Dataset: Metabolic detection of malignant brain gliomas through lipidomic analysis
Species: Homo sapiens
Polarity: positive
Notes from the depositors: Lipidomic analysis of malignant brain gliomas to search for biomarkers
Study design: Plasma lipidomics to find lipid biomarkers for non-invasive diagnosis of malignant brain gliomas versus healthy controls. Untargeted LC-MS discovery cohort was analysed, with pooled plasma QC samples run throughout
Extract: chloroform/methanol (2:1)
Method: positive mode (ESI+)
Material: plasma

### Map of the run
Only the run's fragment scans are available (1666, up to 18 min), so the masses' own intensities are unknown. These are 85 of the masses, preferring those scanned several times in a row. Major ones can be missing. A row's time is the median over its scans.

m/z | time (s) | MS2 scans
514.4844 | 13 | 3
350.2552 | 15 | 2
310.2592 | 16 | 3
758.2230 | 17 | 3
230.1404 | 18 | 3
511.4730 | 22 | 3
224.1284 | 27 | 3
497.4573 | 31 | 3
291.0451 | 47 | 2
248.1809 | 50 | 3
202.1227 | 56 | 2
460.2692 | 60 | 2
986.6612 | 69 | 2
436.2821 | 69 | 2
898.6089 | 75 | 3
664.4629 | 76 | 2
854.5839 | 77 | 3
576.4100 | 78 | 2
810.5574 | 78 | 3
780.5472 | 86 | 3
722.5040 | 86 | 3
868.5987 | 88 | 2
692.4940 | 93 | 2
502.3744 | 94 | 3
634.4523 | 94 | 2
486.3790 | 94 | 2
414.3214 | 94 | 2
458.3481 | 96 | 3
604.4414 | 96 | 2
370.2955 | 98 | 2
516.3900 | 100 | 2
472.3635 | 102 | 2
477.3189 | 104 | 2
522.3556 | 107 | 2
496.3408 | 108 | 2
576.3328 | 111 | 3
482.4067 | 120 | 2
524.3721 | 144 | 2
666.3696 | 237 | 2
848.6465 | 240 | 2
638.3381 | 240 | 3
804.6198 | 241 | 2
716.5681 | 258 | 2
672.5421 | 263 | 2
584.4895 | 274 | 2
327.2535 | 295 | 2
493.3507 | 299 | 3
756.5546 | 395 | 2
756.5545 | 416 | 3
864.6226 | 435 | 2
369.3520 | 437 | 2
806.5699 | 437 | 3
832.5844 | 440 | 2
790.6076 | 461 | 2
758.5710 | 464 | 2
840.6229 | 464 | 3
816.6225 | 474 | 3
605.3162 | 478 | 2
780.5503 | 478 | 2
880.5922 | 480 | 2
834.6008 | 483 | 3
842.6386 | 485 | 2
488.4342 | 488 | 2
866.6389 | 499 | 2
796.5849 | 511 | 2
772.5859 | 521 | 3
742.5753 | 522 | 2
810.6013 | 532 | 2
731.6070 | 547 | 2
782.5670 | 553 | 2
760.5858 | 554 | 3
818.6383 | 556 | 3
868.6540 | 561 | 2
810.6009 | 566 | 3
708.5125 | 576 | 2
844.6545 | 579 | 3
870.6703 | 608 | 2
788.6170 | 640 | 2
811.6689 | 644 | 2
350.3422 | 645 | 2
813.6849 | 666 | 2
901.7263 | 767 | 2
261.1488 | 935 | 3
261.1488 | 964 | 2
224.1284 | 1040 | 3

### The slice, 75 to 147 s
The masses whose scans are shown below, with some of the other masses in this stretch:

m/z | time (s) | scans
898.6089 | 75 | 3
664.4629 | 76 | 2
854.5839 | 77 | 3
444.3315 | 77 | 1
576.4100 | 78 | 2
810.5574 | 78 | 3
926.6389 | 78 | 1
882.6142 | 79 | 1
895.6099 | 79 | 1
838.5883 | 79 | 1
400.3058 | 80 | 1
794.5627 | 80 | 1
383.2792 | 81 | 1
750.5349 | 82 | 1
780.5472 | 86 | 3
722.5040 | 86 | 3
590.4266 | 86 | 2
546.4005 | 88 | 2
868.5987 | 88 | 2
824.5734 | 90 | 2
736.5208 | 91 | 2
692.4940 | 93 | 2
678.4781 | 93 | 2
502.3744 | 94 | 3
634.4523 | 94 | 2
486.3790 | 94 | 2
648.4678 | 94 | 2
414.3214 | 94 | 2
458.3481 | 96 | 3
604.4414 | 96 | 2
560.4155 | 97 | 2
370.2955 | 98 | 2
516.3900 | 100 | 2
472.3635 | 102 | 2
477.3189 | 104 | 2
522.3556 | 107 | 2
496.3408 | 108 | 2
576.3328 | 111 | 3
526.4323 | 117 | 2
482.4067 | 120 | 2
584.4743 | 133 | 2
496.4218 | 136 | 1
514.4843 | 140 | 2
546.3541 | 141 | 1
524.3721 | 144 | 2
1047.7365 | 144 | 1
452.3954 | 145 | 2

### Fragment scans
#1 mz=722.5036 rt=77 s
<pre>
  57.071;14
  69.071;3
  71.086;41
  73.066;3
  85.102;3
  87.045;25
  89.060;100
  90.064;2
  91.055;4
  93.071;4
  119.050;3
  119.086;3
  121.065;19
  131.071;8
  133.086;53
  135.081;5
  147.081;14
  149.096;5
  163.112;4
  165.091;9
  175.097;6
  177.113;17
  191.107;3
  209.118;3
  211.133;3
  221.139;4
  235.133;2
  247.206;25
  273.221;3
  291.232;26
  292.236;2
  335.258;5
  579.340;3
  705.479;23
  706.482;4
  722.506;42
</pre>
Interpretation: Tentatively CCCCCCCCCc1ccc(OCCOCCOCCOCCOCCOCCOCCOCCOCCOCCOCCO)cc1 or a related isomer (C37H68O12, [M+NH4]+). Confidence 0.52.
Chance of each structure for C37H68O12 [M+NH4]+: CCCCCCCCCc1ccc(OCCOCCOCCOCCOCCOCCOCCOCCOCCOCCOCCO)cc1, p=37%; CCCCCCC(C)(C)c1ccc(OCCOCCOCCOCCOCCOCCOCCOCCOCCOCCOCCO)cc1, p=11%; CCC(C)CCC(CC)c1ccc(OCCOCCOCCOCCOCCOCCOCCOCCOCCOCCOCCO)cc1, p=6%; something else, p=46%
Peak assignments: 722.506: C37H72NO12+ precursor; 291.232: C19H31O2+; 247.206: C17H27O+; 177.113: C8H17O4+; 175.097: C8H15O4+; 165.091: C10H13O2+; 149.096: C10H13O+; 147.081: C10H11O+; 135.081: C9H11O+; 133.086: C6H13O3+; 131.071: C6H11O3+; 121.065: C8H9O+; 91.055: C7H7+; 89.060: C4H9O2+; 87.045: C4H7O2+; 71.086: C5H11+; 57.071: C4H9+

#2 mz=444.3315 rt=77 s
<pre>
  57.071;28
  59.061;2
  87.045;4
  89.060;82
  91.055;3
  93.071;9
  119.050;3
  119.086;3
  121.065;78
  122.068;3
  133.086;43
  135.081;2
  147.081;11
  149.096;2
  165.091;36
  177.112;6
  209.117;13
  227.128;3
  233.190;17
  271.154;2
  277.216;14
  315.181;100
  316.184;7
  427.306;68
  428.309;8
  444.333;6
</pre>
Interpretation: [M+NH4]+ of C24H42O6, probably CC(C)(C)CC(C)(C)c1ccc(OCCOCCOCCOCCOCCO)cc1. Confidence 0.77.
Chance of each structure for C24H42O6 [M+NH4]+: CC(C)(C)CC(C)(C)c1ccc(OCCOCCOCCOCCOCCO)cc1, p=77%; something else, p=23%
Peak assignments: 444.333: C24H46NO6+ precursor; 427.306: C24H43O6+ (NH3 lost); 315.181: C16H27O6+ from *c1ccc(OCCOCCOCCOCCOCCO)cc1; 233.190: C16H25O+ from *CCOc1ccc(C(C)(C)CC(C)(C)C)cc1; 209.117: C12H17O3+; 165.091: C10H13O2+; 147.081: C10H11O+; 121.065: C8H9O+; 93.071: C7H9+; 87.045: C4H7O2+; 57.071: C4H9+ from *C(C)(C)C

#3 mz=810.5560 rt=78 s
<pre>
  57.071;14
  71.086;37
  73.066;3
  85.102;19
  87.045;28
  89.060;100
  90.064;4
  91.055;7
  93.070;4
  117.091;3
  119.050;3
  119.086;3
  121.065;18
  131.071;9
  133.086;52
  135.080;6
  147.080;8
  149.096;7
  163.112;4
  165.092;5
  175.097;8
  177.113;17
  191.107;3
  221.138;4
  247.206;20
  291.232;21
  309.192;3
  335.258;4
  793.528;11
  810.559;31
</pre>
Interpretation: Tentatively CCCCCCCCCc1ccc(OCCOCCOCCOCCOCCOCCOCCOCCOCCOCCOCCOCCOCCO)cc1 or a related isomer (C41H76O14, [M+NH4]+). Confidence 0.52.
Chance of each structure for C41H76O14 [M+NH4]+: CCCCCCCCCc1ccc(OCCOCCOCCOCCOCCOCCOCCOCCOCCOCCOCCOCCOCCO)cc1, p=23%; CCCCCCC(C)(C)c1ccc(OCCOCCOCCOCCOCCOCCOCCOCCOCCOCCOCCOCCOCCO)cc1, p=5%; CCC(C)CCC(CC)c1ccc(OCCOCCOCCOCCOCCOCCOCCOCCOCCOCCOCCOCCOCCO)cc1, p=5%; CCCCCC(C)(CC)c1ccc(OCCOCCOCCOCCOCCOCCOCCOCCOCCOCCOCCOCCOCCO)cc1, p=3%; something else, p=64%
Peak assignments: 810.559: C41H80NO14+ precursor; 247.206: C17H27O+; 177.113: C8H17O4+; 175.097: C8H15O4+; 165.092: C10H13O2+; 163.112: C11H15O+; 149.096: C10H13O+; 147.080: C10H11O+; 135.080: C9H11O+; 133.086: C6H13O3+; 131.071: C6H11O3+; 121.065: C8H9O+; 91.055: C7H7+; 89.060: C4H9O2+; 87.045: C4H7O2+; 85.102: C6H13+; 71.086: C5H11+; 57.071: C4H9+

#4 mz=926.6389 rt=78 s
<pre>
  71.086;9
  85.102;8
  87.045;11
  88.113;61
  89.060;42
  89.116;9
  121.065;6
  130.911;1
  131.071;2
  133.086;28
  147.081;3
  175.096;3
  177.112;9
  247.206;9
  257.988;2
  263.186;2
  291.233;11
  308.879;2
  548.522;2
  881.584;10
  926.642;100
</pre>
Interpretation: Mass differences fit C2H7N to 881.584. Small ions: 133.086 C6H13O3+, 121.065 C8H9O+, 89.060 C4H9O2+, 88.113 C5H14N+, 87.045 C4H7O2+, 85.102 C6H13+, 71.086 C5H11+. Possible markers: 133.086 (polyethylene glycol unit), 89.060 (polyethylene glycol unit). No formula scored well. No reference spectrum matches.

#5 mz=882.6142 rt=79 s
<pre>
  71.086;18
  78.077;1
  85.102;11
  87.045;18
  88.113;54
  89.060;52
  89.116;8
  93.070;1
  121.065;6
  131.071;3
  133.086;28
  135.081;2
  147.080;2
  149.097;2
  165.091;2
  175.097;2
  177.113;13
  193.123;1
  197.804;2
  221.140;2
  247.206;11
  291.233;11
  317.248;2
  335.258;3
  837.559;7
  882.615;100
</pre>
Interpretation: Mass differences fit C2H7N to 837.559. Small ions: 133.086 C6H13O3+, 131.071 C6H11O3+, 121.065 C8H9O+, 89.060 C4H9O2+, 88.113 C5H14N+, 87.045 C4H7O2+, 85.102 C6H13+, 71.086 C5H11+. Possible markers: 133.086 (polyethylene glycol unit), 89.060 (polyethylene glycol unit). No formula scored well. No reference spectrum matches.

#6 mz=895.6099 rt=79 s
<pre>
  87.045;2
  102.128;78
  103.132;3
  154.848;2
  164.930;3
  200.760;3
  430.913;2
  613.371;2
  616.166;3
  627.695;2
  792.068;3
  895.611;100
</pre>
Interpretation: Tentative composition C45H87N2O15+. Another ion of the same compound would help confirm this. Confidence 0.79.
Peak assignments: 895.611: C45H87N2O15+ precursor; 102.128: C6H16N+

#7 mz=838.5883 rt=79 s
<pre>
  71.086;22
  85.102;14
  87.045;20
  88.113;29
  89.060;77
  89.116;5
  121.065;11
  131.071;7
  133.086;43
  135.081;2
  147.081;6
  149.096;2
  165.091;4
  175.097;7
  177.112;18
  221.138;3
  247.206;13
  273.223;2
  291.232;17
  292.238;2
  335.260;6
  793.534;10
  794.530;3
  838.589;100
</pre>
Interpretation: Mass differences fit C2H7N to 793.534. Small ions: 133.086 C6H13O3+, 131.071 C6H11O3+, 121.065 C8H9O+, 89.060 C4H9O2+, 88.113 C5H14N+, 87.045 C4H7O2+, 85.102 C6H13+, 71.086 C5H11+. Possible markers: 133.086 (polyethylene glycol unit), 89.060 (polyethylene glycol unit). No formula scored well. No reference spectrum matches.

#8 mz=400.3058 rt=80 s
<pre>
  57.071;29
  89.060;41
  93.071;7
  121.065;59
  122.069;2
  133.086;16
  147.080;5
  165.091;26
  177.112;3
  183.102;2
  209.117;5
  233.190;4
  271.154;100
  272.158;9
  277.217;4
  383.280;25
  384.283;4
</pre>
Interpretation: Composition C22H42NO5+; not identified further. Confidence 1.00. Likely class: Benzene and substituted derivatives.
Peak assignments: 383.280: C22H39O5+ (NH3 lost); 165.091: C10H13O2+; 147.080: C10H11O+; 121.065: C8H9O+; 93.071: C7H9+; 57.071: C4H9+

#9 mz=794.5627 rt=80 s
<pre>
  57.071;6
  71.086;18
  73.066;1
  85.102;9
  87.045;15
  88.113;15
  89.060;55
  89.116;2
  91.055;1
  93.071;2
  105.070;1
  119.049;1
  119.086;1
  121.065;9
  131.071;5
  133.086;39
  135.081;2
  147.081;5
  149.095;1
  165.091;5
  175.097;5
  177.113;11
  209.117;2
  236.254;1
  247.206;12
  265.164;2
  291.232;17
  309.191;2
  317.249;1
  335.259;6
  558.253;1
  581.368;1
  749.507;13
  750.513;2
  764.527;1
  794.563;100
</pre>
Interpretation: Mass differences fit C2H7N to 749.507. Small ions: 133.086 C6H13O3+, 131.071 C6H11O3+, 121.065 C8H9O+, 89.060 C4H9O2+, 88.113 C5H14N+, 87.045 C4H7O2+, 85.102 C6H13+, 71.086 C5H11+. Possible markers: 133.086 (polyethylene glycol unit), 89.060 (polyethylene glycol unit). No formula scored well. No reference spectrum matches.

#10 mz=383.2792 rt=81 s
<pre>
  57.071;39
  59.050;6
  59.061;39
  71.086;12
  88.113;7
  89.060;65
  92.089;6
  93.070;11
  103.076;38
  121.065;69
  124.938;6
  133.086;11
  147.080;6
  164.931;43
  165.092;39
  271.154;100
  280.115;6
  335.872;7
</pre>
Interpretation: Composition C22H39O5+; not identified further. Confidence 0.98.
Peak assignments: 165.092: C10H13O2+; 121.065: C8H9O+; 103.076: C5H11O2+; 93.070: C7H9+; 71.086: C5H11+; 59.050: C3H7O+; 57.071: C4H9+

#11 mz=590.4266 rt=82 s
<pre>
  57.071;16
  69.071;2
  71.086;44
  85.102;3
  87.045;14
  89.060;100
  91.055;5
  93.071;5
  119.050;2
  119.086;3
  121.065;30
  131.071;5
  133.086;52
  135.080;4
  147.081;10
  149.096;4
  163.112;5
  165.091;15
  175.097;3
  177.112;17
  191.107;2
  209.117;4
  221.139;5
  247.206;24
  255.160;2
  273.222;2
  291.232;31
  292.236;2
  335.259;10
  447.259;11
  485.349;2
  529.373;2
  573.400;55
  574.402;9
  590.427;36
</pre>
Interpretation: Tentatively CCCCCCCCCc1ccc(OCCOCCOCCOCCOCCOCCOCCOCCO)cc1 or a related isomer (C31H56O9, [M+NH4]+). Confidence 0.52. Likely class: Phenol ethers.
Chance of each structure for C31H56O9 [M+NH4]+: CCCCCCCCCc1ccc(OCCOCCOCCOCCOCCOCCOCCOCCO)cc1, p=42%; CCCCCCC(C)(C)c1ccc(OCCOCCOCCOCCOCCOCCOCCOCCO)cc1, p=7%; CCC(C)CCC(CC)c1ccc(OCCOCCOCCOCCOCCOCCOCCOCCO)cc1, p=3%; something else, p=48%
Peak assignments: 590.427: C31H60NO9+ precursor; 247.206: C17H27O+; 165.091: C10H13O2+; 163.112: C11H15O+; 147.081: C10H11O+; 131.071: C6H11O3+; 121.065: C8H9O+; 93.071: C7H9+; 91.055: C7H7+; 87.045: C4H7O2+; 71.086: C5H11+; 57.071: C4H9+

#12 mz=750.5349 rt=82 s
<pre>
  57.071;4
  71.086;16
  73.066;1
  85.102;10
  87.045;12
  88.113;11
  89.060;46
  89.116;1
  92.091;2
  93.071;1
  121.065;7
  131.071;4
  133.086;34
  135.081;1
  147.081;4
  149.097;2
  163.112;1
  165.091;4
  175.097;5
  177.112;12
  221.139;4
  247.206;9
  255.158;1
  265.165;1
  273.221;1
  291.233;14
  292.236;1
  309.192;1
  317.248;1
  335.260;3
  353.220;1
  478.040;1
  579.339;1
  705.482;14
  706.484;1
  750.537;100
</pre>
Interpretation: Tentative composition C39H76NO12+. Confidence 0.74.
Peak assignments: 750.537: C39H76NO12+ precursor; 705.482: C37H69O12+ (C2H7N lost); 335.260: C21H35O3+; 291.233: C19H31O2+; 221.139: C10H21O5+; 177.112: C8H17O4+; 175.097: C8H15O4+; 165.091: C10H13O2+; 149.097: C10H13O+; 147.081: C10H11O+; 133.086: C6H13O3+; 131.071: C6H11O3+; 121.065: C8H9O+; 89.060: C4H9O2+; 87.045: C4H7O2+; 85.102: C6H13+; 71.086: C5H11+; 57.071: C4H9+

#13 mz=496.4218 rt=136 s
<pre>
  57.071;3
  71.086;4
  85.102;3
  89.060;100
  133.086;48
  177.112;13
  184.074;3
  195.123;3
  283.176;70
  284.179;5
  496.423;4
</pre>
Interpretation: C26H58NO7+; most likely C26H54O7 as [M+NH4]+. No structure assigned. Confidence 0.91.
Peak assignments: 496.423: C26H58NO7+ precursor; 283.176: C12H27O7+; 71.086: C5H11+

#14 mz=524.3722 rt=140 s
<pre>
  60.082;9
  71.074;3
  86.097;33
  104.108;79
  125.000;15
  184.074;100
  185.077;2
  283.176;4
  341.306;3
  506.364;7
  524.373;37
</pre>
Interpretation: Fragments are those of a lysophosphatidylcholine. Mass fits LPC 18:0, C26H54NO7P, as [M+H]+.
Peak assignments: 524.373: C26H55NO7P+ precursor; 506.364: C26H53NO6P+ (H2O lost); 184.074: C5H15NO4P+; 125.000: C2H6O4P+; 104.108: C5H14NO+; 86.097: C5H12N+; 60.082: C3H10N+

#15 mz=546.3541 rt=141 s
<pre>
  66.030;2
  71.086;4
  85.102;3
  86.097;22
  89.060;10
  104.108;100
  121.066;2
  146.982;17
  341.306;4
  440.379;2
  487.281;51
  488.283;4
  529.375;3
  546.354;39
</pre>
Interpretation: Comes out with scan 14, and together they fit one molecule, C26H54NO7P, as [M+H]+ there and [M+Na]+ here. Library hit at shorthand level: LPC 18:0 | C26H54NO7P | [M+Na]+. The spectrum gives chain length, not branching or attachment site.
Peak assignments: 546.354: C26H54NNaO7P+ precursor; 487.281: C23H45NaO7P+ (C3H9N lost); 341.306: C21H41O3+; 146.982: C2H5NaO4P+; 104.108: C5H14NO+; 86.097: C5H12N+; 85.102: C6H13+; 71.086: C5H11+

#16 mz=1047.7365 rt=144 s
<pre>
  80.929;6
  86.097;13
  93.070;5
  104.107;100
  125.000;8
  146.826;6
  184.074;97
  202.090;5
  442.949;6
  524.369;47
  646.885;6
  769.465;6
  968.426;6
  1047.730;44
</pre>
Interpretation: Comes out with scan 14, and the two masses fit one molecule, C26H54NO7P, as [M+H]+ there and [2M+H]+ here. So this ion is probably C52H109N2O14P2+.
Peak assignments: 1047.730: C52H109N2O14P2+ precursor; 769.465: C34H75O14P2+; 184.074: C5H15NO4P+; 125.000: C2H6O4P+; 104.107: C5H14NO+; 93.070: C7H9+; 86.097: C5H12N+

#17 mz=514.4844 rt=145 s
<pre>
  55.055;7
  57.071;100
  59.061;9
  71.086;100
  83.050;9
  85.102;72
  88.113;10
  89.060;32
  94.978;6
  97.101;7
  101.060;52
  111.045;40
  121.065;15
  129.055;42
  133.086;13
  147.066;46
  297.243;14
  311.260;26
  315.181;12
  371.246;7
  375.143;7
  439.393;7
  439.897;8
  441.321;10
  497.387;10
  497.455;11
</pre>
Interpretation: C31H64NO4+; most likely C31H60O4 as [M+NH4]+. No structure assigned. Confidence 0.97.
Chance of each structure for C31H60O4 [M+NH4]+: 1-O-dodecyl 6-O-tridecyl hexanedioate, CCCCCCCCCCCCCOC(=O)CCCCC(=O)OCCCCCCCCCCCC, p=11%; CC(C)CCCCCCCCCCOC(=O)CCCCC(=O)OCCCCCCCCCC(C)C (in silico), p=4%; something else, p=85%
Peak assignments: 147.066: C6H11O4+; 129.055: C6H9O3+; 121.065: C8H9O+; 111.045: C6H7O2+; 101.060: C5H9O2+; 97.101: C7H13+; 85.102: C6H13+; 83.050: C5H7O+; 71.086: C5H11+; 57.071: C4H9+; 55.055: C4H7+

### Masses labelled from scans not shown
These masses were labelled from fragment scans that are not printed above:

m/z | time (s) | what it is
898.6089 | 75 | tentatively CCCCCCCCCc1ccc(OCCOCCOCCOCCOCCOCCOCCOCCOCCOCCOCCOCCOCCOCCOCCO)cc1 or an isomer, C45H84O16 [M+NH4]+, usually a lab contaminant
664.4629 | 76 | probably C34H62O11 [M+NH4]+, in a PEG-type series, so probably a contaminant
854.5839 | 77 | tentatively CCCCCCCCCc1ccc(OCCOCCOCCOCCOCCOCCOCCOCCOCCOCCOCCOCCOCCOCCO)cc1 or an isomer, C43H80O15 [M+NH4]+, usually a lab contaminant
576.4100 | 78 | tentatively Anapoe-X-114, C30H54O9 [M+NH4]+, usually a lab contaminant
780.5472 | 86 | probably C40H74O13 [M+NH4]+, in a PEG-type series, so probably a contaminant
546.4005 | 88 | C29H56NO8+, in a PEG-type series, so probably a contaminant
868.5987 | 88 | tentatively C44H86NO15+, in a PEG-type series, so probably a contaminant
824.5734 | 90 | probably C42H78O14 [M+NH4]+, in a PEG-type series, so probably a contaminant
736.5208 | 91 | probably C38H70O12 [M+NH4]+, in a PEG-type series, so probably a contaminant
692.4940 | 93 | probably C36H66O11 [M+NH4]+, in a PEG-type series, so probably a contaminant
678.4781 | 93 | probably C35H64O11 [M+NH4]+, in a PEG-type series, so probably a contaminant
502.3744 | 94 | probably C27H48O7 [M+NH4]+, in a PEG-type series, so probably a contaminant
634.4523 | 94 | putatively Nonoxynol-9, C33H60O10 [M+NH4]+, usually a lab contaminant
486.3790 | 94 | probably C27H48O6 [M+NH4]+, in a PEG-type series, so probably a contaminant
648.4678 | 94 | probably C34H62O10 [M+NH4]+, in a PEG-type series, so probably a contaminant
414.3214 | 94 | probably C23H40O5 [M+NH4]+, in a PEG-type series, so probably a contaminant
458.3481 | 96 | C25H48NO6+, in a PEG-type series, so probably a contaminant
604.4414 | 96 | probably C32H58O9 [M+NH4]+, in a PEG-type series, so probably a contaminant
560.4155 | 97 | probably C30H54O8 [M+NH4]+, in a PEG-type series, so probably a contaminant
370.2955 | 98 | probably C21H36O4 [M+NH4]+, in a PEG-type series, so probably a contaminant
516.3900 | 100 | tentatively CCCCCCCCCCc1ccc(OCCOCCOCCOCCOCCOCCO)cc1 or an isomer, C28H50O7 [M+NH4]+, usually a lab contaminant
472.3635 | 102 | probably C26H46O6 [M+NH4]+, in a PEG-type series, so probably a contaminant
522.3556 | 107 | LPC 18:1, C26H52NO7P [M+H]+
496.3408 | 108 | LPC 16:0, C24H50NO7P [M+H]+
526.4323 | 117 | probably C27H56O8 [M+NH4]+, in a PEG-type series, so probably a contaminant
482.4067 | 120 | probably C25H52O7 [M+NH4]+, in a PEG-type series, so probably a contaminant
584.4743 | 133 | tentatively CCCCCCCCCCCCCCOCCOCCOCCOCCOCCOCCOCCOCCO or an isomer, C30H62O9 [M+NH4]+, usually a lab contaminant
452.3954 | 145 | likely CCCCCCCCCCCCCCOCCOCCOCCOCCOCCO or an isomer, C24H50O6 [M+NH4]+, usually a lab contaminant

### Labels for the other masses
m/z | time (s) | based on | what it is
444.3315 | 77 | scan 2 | likely CC(C)(C)CC(C)(C)c1ccc(OCCOCCOCCOCCOCCO)cc1, C24H42O6 [M+NH4]+, usually a lab contaminant
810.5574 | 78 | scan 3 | tentatively CCCCCCCCCc1ccc(OCCOCCOCCOCCOCCOCCOCCOCCOCCOCCOCCOCCOCCO)cc1 or an isomer, C41H76O14 [M+NH4]+, usually a lab contaminant
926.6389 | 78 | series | likely a PEG-type polymer or detergent, one of a series 44.026 Da apart in neutral mass
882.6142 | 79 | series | likely a PEG-type polymer or detergent, one of a series 44.026 Da apart in neutral mass
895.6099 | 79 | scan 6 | tentatively C45H87N2O15+
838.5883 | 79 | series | likely a PEG-type polymer or detergent, one of a series 44.026 Da apart in neutral mass
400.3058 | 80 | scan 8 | C22H42NO5+, in a PEG-type series, so probably a contaminant
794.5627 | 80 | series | likely a PEG-type polymer or detergent, one of a series 44.026 Da apart in neutral mass
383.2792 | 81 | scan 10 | C22H39O5+
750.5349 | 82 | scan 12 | tentatively C39H76NO12+, in a PEG-type series, so probably a contaminant
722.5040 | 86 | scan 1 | tentatively CCCCCCCCCc1ccc(OCCOCCOCCOCCOCCOCCOCCOCCOCCOCCOCCO)cc1 or an isomer, C37H68O12 [M+NH4]+, usually a lab contaminant
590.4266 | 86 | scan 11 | tentatively CCCCCCCCCc1ccc(OCCOCCOCCOCCOCCOCCOCCOCCO)cc1 or an isomer, C31H56O9 [M+NH4]+, usually a lab contaminant
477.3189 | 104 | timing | probably [M+Na]+ of the molecule that gives 472.3635 (C26H46O6), in a PEG-type series, so probably a contaminant
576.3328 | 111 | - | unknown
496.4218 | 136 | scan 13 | probably C26H54O7 [M+NH4]+, in a PEG-type series, so probably a contaminant
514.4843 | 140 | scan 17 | probably C31H60O4 [M+NH4]+
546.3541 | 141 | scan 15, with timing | probably [M+Na]+ of the molecule that gives 524.3721 (LPC 18:0)
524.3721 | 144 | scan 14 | LPC 18:0, C26H54NO7P [M+H]+
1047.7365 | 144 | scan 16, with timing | probably [2M+H]+ of the molecule that gives 524.3721 (LPC 18:0)

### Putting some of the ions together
- At 102 s, 2 masses probably come from one molecule, C26H46O6, in a PEG-type series, so probably a contaminant: 472.3635 [M+NH4]+ and 477.3189 [M+Na]+.
- At 144 s, 3 masses probably come from one molecule, LPC 18:0 (C26H54NO7P): 524.3721 [M+H]+, 546.3541 [M+Na]+ and 1047.7365 [2M+H]+.